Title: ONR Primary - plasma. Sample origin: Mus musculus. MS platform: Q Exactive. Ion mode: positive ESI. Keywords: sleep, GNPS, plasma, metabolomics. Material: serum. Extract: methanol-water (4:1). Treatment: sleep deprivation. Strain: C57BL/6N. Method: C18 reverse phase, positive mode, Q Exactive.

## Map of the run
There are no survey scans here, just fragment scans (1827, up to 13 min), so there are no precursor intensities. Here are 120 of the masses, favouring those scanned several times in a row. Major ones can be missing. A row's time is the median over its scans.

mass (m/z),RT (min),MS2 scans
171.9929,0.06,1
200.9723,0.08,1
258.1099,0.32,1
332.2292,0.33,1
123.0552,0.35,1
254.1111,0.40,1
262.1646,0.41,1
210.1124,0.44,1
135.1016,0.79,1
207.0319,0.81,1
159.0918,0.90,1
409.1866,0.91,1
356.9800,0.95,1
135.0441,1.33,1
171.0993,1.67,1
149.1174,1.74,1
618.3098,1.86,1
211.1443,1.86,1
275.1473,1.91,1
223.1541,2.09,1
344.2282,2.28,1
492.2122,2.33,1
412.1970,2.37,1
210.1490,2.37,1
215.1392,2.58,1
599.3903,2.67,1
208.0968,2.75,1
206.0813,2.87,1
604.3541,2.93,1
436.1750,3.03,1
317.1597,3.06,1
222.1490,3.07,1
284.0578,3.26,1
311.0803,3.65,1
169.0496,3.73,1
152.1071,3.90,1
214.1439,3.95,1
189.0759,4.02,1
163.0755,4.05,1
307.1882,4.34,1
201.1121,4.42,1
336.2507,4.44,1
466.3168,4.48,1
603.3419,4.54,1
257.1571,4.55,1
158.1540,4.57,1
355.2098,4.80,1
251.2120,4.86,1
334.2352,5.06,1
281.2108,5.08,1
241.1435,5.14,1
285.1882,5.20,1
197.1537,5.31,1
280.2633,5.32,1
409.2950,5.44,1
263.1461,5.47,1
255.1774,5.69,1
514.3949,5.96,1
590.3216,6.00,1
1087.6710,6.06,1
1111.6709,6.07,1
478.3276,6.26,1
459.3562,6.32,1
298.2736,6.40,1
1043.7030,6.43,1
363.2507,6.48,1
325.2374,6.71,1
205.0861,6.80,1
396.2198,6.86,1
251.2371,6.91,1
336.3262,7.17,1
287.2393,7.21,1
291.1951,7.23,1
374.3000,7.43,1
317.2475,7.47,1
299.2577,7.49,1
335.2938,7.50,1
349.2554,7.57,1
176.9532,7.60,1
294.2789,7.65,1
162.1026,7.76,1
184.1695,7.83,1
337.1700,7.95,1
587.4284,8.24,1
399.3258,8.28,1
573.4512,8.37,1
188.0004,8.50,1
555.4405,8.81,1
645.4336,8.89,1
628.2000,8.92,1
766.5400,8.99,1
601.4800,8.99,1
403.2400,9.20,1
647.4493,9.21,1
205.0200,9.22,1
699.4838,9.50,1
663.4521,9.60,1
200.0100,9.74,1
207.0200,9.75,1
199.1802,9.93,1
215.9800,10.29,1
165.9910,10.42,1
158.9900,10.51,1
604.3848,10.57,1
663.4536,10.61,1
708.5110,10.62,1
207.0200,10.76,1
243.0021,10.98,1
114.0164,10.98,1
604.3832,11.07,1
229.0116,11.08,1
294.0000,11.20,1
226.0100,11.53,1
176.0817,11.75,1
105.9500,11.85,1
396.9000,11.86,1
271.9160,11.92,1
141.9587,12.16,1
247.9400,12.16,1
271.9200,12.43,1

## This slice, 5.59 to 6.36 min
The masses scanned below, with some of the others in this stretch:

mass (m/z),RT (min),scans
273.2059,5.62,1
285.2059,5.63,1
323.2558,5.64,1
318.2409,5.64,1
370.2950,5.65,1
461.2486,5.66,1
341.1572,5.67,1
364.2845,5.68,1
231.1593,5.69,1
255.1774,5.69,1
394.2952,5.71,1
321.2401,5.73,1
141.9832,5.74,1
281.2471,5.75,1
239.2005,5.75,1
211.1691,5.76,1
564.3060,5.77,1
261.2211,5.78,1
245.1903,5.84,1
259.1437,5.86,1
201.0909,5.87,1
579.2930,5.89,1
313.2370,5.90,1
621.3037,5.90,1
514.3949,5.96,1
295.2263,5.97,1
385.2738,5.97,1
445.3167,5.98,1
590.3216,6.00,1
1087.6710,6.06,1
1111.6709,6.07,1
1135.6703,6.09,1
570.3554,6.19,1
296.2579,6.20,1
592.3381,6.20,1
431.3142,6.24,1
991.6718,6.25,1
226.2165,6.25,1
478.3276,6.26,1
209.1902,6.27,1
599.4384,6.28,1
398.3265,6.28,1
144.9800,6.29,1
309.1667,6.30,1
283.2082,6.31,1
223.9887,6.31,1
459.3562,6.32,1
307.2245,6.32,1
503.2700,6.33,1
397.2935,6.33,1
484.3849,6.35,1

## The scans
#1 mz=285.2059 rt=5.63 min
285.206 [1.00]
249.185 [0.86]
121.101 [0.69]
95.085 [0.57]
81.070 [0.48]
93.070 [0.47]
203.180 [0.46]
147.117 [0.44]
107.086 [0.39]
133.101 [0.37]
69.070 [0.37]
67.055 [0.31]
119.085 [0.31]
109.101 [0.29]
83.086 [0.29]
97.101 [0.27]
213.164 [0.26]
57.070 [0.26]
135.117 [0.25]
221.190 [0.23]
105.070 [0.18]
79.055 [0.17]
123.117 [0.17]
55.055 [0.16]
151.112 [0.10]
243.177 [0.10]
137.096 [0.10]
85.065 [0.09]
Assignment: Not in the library, but it fragments like Nephrosteranic acid (CCCCCCCCCCCC1OC(=O)C(C)C1C(=O)O) offset by -14.0157 = -CH2. So [M+H]+ of C16H28O4. Suggests one CH2 fewer (demethylated form or lower homolog). Treat the relationship as a lead only.
Fragment ions: 285.206 = precursor; 249.185 = C16H25O2+ loss of 2 H2O; 221.190 = C15H25O+ loss of CH2O2 + H2O; 203.180 = C15H23+; 151.112 = C10H15O+; 147.117 = C11H15+; 137.096 = C9H13O+; 135.117 = C10H15+; 133.101 = C10H13+; 123.117 = C9H15+; 121.101 = C9H13+; 119.085 = C9H11+; 109.101 = C8H13+; 107.086 = C8H11+; 105.070 = C8H9+; 97.101 = C7H13+; 95.085 = C7H11+; 93.070 = C7H9+; 83.086 = C6H11+; 81.070 = C6H9+; 79.055 = C6H7+; 69.070 = C5H9+; 67.055 = C5H7+; 57.070 = C4H9+; 55.055 = C4H7+

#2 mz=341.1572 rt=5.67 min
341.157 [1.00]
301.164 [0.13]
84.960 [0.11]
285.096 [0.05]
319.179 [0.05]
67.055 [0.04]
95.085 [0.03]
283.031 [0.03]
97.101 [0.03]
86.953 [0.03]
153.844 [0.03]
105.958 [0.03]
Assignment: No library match. Formula: undetermined. Precursor loses C4H8 to 285.096. Low-mass fragments fit 97.101 C7H13+, 95.085 C7H11+, 67.055 C5H7+.

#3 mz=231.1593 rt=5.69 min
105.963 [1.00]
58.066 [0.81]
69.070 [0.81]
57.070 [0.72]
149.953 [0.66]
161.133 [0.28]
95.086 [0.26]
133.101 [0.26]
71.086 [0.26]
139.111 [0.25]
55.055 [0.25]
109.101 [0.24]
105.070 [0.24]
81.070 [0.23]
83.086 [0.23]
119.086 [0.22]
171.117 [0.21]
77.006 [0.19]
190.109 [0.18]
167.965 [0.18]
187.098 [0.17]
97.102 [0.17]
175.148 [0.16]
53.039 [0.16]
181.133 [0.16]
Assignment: Best ion formula, uncertain: C12H23O4+. This ion alone may not settle the call. Estimated probability 0.71.
Fragment ions: 139.111 = C9H15O+ loss of C3H8O3; 133.101 = C10H13+; 119.086 = C9H11+; 109.101 = C8H13+; 105.070 = C8H9+; 97.102 = C7H13+; 95.086 = C7H11+; 83.086 = C6H11+; 81.070 = C6H9+; 71.086 = C5H11+; 69.070 = C5H9+; 57.070 = C4H9+; 55.055 = C4H7+; 53.039 = C4H5+

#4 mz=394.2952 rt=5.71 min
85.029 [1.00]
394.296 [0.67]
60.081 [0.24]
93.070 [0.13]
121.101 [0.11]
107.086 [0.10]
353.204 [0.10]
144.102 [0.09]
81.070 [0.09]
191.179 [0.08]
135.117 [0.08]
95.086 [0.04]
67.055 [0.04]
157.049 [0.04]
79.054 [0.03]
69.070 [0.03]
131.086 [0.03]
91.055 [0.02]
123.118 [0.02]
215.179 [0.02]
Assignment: The ion is C23H40NO4+. Estimated probability 1.00.
Fragment ions: 394.296 = precursor; 191.179 = C14H23+; 144.102 = C7H14NO2+; 135.117 = C10H15+; 121.101 = C9H13+; 107.086 = C8H11+; 95.086 = C7H11+; 93.070 = C7H9+; 85.029 = C4H5O2+; 81.070 = C6H9+; 67.055 = C5H7+; 60.081 = C3H10N+

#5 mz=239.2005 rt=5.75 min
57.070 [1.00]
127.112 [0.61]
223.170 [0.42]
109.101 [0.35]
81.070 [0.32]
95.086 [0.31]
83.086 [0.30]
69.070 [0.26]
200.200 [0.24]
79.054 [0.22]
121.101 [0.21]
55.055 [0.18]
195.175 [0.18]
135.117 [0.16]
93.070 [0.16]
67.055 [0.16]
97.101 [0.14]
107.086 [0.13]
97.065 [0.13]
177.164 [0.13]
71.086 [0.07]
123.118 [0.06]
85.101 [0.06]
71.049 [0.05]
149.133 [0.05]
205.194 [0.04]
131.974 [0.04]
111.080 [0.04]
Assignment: The ion is C15H27O2+. Estimated probability 0.99.
Fragment ions: 223.170 = C14H23O2+ loss of CH4; 195.175 = C13H23O+ loss of C2H4O; 177.164 = C13H21+ loss of C2H6O2; 149.133 = C11H17+ loss of C4H10O2; 135.117 = C10H15+; 127.112 = C8H15O+; 123.118 = C9H15+; 121.101 = C9H13+; 109.101 = C8H13+; 107.086 = C8H11+; 97.101 = C7H13+; 97.065 = C6H9O+; 95.086 = C7H11+; 93.070 = C7H9+; 85.101 = C6H13+; 83.086 = C6H11+; 81.070 = C6H9+; 79.054 = C6H7+; 71.086 = C5H11+; 71.049 = C4H7O+; 69.070 = C5H9+; 67.055 = C5H7+; 57.070 = C4H9+; 55.055 = C4H7+

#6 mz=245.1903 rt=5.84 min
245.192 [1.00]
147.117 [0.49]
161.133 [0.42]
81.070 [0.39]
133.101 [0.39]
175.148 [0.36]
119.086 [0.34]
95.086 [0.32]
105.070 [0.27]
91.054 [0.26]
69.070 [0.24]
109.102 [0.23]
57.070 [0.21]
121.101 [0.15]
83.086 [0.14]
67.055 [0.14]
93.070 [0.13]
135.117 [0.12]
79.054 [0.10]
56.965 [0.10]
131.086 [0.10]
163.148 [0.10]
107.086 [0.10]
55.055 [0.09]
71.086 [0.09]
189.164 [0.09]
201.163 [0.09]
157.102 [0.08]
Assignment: The ion is C17H25O+. Estimated probability 1.00.
Fragment ions: 245.192 = precursor; 189.164 = C14H21+ loss of C3H4O; 175.148 = C13H19+ loss of C4H6O; 163.148 = C12H19+ loss of C5H6O; 161.133 = C12H17+ loss of C5H8O; 157.102 = C12H13+ loss of C5H12O; 147.117 = C11H15+ loss of C6H10O; 135.117 = C10H15+; 133.101 = C10H13+; 131.086 = C10H11+; 121.101 = C9H13+; 119.086 = C9H11+; 109.102 = C8H13+; 107.086 = C8H11+; 105.070 = C8H9+; 95.086 = C7H11+; 93.070 = C7H9+; 91.054 = C7H7+; 83.086 = C6H11+; 81.070 = C6H9+; 79.054 = C6H7+; 71.086 = C5H11+; 69.070 = C5H9+; 67.055 = C5H7+; 57.070 = C4H9+; 55.055 = C4H7+

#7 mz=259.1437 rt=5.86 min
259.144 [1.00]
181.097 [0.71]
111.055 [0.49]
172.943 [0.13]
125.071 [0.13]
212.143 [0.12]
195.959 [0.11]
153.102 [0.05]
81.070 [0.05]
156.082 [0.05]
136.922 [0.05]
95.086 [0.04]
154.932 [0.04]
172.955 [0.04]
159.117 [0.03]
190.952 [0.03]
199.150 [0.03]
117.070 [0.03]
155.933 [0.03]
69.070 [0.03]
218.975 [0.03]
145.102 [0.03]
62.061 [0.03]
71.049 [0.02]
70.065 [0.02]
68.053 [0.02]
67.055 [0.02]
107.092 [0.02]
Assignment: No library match. Formula candidates: C15H19N2O2+, score 0.38. Precursor loses C6H6 to 181.097. Low-mass fragments fit 153.102 C8H13N2O+, 125.071 C6H9N2O+, 111.055 C5H7N2O+, 95.086 C7H11+, 81.070 C6H9+.

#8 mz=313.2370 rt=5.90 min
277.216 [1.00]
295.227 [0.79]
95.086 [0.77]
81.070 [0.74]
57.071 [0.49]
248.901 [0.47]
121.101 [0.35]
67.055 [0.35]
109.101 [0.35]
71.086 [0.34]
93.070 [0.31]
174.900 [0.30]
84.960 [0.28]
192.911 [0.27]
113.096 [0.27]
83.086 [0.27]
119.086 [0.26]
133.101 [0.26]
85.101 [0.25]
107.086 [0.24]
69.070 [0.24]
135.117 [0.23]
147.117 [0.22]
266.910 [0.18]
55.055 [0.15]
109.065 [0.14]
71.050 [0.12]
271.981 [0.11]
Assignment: Level 3: related to the [M+H-H2O]+ ion of 8-hydroxy-8-(3-octyloxiran-2-yl)octanoic acid, CCCCCCCCC1OC1C(O)CCCCCCC(=O)O, with +O (+15.9949 Da). Ion formula C18H33O4+. The formula is firmer than the structure.
Fragment ions: 295.227 = C18H31O3+ loss of H2O; 277.216 = C18H29O2+ loss of 2 H2O; 147.117 = C11H15+; 135.117 = C10H15+; 121.101 = C9H13+; 119.086 = C9H11+; 113.096 = C7H13O+; 109.101 = C8H13+; 109.065 = C7H9O+; 107.086 = C8H11+; 95.086 = C7H11+; 93.070 = C7H9+; 85.101 = C6H13+; 83.086 = C6H11+; 81.070 = C6H9+; 71.086 = C5H11+; 71.050 = C4H7O+; 69.070 = C5H9+; 67.055 = C5H7+; 57.071 = C4H9+; 55.055 = C4H7+

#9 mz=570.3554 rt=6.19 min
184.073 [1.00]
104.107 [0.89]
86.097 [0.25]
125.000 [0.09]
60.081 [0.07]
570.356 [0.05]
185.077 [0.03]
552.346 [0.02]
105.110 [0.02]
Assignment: [M+H]+ of LPC 22:5, C30H52NO7P (rule-based lipid annotation). The chain is known only by its carbons and double bonds.
Fragment ions: 570.356 = precursor; 184.073 = C5H15NO4P+; 125.000 = C2H6O4P+; 104.107 = C5H14NO+; 86.097 = C5H12N+; 60.081 = C3H10N+

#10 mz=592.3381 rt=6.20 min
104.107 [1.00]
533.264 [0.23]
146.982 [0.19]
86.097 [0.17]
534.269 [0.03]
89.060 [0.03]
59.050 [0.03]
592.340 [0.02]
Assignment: Comes out with scan 9, and the two masses fit one molecule, C30H52NO7P, as [M+H]+ there and [M+Na]+ here. A weak lead: LPC 22:5, C30H52NO7P, [M+Na]+. Estimated probability 0.57.
Fragment ions: 592.340 = precursor; 533.264 = C27H43NaO7P+ loss of C3H9N; 146.982 = C2H5NaO4P+; 104.107 = C5H14NO+; 86.097 = C5H12N+

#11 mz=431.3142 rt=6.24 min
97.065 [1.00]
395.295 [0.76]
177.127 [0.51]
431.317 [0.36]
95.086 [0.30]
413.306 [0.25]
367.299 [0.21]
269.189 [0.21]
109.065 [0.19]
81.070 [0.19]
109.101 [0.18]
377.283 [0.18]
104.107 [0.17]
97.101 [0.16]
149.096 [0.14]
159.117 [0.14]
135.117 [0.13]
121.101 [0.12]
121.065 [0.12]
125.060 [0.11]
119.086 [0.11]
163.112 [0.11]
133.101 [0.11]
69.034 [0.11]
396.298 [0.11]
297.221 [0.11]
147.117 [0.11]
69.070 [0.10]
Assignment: C27H42O4, seen as [M+H]+; assigned to CC(CCCC(C)C1CCC2C3C(O)CC4=CC(=O)CCC4(C)C3CCC12C)C(=O)O. Estimated probability 0.95.
Structure candidates for C27H42O4 [M+H]+, most likely first: CC(CCCC(C)C1CCC2C3C(O)CC4=CC(=O)CCC4(C)C3CCC12C)C(=O)O (95%); not listed (5%)
Fragment ions: 431.317 = precursor; 413.306 = C27H41O3+ loss of H2O; 395.295 = C27H39O2+ loss of 2 H2O; 377.283 = C27H37O+ loss of 3 H2O; 367.299 = C26H39O+ loss of CH2O2 + H2O; 297.221 = C21H29O+; 269.189 = C19H25O+; 177.127 = C12H17O+; 163.112 = C11H15O+; 159.117 = C12H15+; 149.096 = C10H13O+; 147.117 = C11H15+; 135.117 = C10H15+; 133.101 = C10H13+; 125.060 = C7H9O2+; 121.101 = C9H13+; 121.065 = C8H9O+; 119.086 = C9H11+; 109.101 = C8H13+; 109.065 = C7H9O+; 97.101 = C7H13+; 97.065 = C6H9O+; 95.086 = C7H11+; 81.070 = C6H9+; 69.070 = C5H9+; 69.034 = C4H5O+

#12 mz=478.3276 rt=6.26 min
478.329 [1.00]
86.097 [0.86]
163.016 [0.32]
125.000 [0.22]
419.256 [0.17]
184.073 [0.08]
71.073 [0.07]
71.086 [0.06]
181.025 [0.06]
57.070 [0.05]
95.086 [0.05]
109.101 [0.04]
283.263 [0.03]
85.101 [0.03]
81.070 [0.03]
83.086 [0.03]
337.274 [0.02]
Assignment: Probably LPC 16:0, C24H50NO7P, as [M+H-H2O]+. Estimated probability 0.82.
Fragment ions: 478.329 = precursor; 419.256 = C21H40O6P+ loss of C3H9N; 184.073 = C5H15NO4P+; 181.025 = C5H10O5P+; 163.016 = C5H8O4P+; 125.000 = C2H6O4P+; 109.101 = C8H13+; 95.086 = C7H11+; 86.097 = C5H12N+; 71.086 = C5H11+; 57.070 = C4H9+

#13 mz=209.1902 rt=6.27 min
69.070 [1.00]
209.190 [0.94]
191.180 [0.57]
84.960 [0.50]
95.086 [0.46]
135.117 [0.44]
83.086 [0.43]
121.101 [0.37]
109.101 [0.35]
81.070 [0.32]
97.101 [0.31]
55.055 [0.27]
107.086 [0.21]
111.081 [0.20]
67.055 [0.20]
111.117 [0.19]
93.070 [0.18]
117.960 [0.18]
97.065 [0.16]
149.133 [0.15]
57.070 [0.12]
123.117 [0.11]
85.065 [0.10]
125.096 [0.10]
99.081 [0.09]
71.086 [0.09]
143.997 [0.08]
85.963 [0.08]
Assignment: C14H25O+; most likely C14H26O2 as [M+H-H2O]+. No structure assigned. Estimated probability 0.88.
Fragment ions: 209.190 = precursor; 191.180 = C14H23+ loss of H2O; 149.133 = C11H17+ loss of C3H8O; 135.117 = C10H15+ loss of C4H10O; 125.096 = C8H13O+ loss of C6H12; 123.117 = C9H15+ loss of C5H10O; 121.101 = C9H13+ loss of C5H12O; 111.117 = C8H15+ loss of C6H10O; 111.081 = C7H11O+ loss of C7H14; 109.101 = C8H13+; 107.086 = C8H11+; 99.081 = C6H11O+; 97.101 = C7H13+; 97.065 = C6H9O+; 95.086 = C7H11+; 93.070 = C7H9+; 85.065 = C5H9O+; 83.086 = C6H11+; 81.070 = C6H9+; 71.086 = C5H11+; 69.070 = C5H9+; 67.055 = C5H7+; 57.070 = C4H9+; 55.055 = C4H7+

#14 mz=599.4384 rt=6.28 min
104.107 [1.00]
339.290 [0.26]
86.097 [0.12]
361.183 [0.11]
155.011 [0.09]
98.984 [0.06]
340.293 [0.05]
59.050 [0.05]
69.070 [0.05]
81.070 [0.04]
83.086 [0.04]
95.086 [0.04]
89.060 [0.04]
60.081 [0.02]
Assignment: A weak lead: LPC 21:0;O, C29H60NO8P, [M+NH4]+. Estimated probability 0.57.
Fragment ions: 155.011 = C3H8O5P+; 104.107 = C5H14NO+; 98.984 = H4O4P+; 95.086 = C7H11+; 86.097 = C5H12N+; 83.086 = C6H11+; 81.070 = C6H9+; 69.070 = C5H9+; 59.050 = C3H7O+

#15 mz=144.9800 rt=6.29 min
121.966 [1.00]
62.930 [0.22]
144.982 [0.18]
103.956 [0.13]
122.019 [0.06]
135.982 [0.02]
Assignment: Reads as inorganic or metal-containing ion. This scan alone may not settle the call. Estimated probability 0.78.

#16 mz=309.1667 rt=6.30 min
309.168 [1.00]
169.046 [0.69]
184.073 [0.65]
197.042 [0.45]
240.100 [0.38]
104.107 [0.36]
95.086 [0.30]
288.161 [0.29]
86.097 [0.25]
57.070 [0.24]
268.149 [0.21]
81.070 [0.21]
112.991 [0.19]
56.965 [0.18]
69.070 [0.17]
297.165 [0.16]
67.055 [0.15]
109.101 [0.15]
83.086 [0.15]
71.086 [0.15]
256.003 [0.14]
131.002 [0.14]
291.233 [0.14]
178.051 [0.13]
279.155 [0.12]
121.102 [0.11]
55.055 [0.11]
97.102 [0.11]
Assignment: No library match. Formula: undetermined. Low-mass fragments fit 121.102 C9H13+, 109.101 C8H13+, 104.107 C5H14NO+, 97.102 C7H13+, 95.086 C7H11+, 86.097 C5H12N+, 83.086 C6H11+, 81.070 C6H9+, 71.086 C5H11+, 69.070 C5H9+, 67.055 C5H7+, 57.070 C4H9+, 55.055 C4H7+. Possible markers: 104.107 (choline).

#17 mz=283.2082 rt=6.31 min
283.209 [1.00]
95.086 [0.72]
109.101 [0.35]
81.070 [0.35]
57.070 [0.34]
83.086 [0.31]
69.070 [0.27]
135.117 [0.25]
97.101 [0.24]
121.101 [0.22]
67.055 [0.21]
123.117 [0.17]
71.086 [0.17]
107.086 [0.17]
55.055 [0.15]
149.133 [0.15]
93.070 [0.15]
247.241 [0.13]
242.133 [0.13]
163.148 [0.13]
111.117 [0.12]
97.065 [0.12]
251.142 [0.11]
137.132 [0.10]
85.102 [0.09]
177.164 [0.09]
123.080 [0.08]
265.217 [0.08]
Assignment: Best ion formula, uncertain: C17H31OS+. Estimated probability 0.61.
Fragment ions: 283.209 = precursor; 177.164 = C13H21+; 163.148 = C12H19+; 149.133 = C11H17+; 137.132 = C10H17+; 135.117 = C10H15+; 123.117 = C9H15+; 123.080 = C8H11O+; 121.101 = C9H13+; 111.117 = C8H15+; 109.101 = C8H13+; 107.086 = C8H11+; 97.101 = C7H13+; 97.065 = C6H9O+; 95.086 = C7H11+; 93.070 = C7H9+; 85.102 = C6H13+; 83.086 = C6H11+; 81.070 = C6H9+; 71.086 = C5H11+; 69.070 = C5H9+; 67.055 = C5H7+; 57.070 = C4H9+; 55.055 = C4H7+

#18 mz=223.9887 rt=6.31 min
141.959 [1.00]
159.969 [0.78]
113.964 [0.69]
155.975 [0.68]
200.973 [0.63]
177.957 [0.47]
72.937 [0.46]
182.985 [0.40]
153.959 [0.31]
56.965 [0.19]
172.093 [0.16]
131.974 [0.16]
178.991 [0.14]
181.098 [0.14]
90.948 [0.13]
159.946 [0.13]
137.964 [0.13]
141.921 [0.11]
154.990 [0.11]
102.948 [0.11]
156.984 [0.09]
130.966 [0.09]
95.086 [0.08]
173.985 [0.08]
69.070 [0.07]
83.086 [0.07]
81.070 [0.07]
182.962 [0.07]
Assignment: Reads as inorganic or metal-containing ion. Estimated probability 0.80.

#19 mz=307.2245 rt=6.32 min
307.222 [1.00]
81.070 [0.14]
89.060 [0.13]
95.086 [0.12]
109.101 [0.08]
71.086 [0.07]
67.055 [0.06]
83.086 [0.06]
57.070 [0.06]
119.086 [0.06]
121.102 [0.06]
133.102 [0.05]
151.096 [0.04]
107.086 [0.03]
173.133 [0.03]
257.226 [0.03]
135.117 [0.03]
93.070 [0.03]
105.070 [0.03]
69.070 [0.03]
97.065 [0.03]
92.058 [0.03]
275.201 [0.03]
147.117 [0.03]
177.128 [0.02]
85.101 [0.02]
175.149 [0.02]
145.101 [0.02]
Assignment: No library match. Formula: undetermined. Low-mass fragments fit 109.101 C8H13+, 107.086 C8H11+, 105.070 C8H9+, 97.065 C6H9O+, 95.086 C7H11+, 93.070 C7H9+, 89.060 C4H9O2+, 85.101 C6H13+, 83.086 C6H11+, 81.070 C6H9+, 71.086 C5H11+, 69.070 C5H9+, 67.055 C5H7+, 57.070 C4H9+. Possible markers: 89.060 (polyethylene glycol unit).

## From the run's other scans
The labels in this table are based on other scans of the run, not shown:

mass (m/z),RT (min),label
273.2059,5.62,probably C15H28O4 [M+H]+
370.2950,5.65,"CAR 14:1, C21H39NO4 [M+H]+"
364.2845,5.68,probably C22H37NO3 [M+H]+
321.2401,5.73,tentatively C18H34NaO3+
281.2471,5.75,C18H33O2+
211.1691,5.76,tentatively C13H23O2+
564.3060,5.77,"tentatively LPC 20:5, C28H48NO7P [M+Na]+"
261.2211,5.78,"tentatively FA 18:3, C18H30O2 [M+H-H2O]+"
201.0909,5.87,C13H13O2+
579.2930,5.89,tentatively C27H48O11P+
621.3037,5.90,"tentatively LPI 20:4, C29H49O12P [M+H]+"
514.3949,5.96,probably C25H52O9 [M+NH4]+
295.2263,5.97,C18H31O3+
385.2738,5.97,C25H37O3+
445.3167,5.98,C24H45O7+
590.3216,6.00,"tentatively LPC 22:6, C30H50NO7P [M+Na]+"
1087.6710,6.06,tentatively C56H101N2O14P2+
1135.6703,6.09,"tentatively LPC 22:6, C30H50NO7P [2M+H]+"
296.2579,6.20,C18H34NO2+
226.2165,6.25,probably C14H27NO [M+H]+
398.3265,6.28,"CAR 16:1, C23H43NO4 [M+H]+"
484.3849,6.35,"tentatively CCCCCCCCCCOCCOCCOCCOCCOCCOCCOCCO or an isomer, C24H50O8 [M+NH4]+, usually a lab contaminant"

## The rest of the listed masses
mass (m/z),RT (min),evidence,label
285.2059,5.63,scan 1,probably C16H28O4 [M+H]+
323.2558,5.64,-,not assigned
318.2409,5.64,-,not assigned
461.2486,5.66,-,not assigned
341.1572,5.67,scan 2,not assigned
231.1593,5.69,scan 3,tentatively C12H23O4+
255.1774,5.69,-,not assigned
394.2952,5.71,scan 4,C23H40NO4+
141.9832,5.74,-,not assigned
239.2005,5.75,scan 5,C15H27O2+
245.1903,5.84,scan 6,C17H25O+
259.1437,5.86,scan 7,not assigned
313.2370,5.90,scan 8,C18H33O4+
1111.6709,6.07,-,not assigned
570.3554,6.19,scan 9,"LPC 22:5, C30H52NO7P [M+H]+"
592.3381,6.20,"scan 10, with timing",probably [M+Na]+ of the molecule that gives 570.3554 (LPC 22:5)
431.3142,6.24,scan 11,"CC(CCCC(C)C1CCC2C3C(O)CC4=CC(=O)CCC4(C)C3CCC12C)C(=O)O, C27H42O4 [M+H]+"
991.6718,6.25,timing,probably [2M+H]+ of the molecule that gives 478.3276 (likely LPC 16:0)
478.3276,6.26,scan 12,"likely LPC 16:0, C24H50NO7P [M+H-H2O]+"
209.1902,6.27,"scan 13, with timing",probably [M+H-NH3]+ of the molecule that gives 226.2165 (C14H27NO)
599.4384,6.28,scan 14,"tentatively LPC 21:0;O, C29H60NO8P [M+NH4]+"
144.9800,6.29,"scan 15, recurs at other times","probably an inorganic or metal-containing ion (perhaps background, or a peak's tail)"
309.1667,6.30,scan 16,not assigned
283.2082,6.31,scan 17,tentatively C17H31OS+
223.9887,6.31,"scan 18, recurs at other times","probably an inorganic or metal-containing ion (perhaps background, or a peak's tail)"
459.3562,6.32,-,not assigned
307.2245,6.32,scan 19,not assigned
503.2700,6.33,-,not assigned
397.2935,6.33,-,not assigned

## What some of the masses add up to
- At 6.19 min, 2 masses probably come from one molecule, LPC 22:5 (C30H52NO7P): 570.3554 [M+H]+ and 592.3381 [M+Na]+.
- At 6.25 min, 2 masses probably come from one molecule, C14H27NO: 226.2165 [M+H]+ and 209.1902 [M+H-NH3]+.
- At 6.26 min, 2 masses probably come from one molecule, likely LPC 16:0 (C24H50NO7P): 478.3276 [M+H-H2O]+ and 991.6718 [2M+H]+.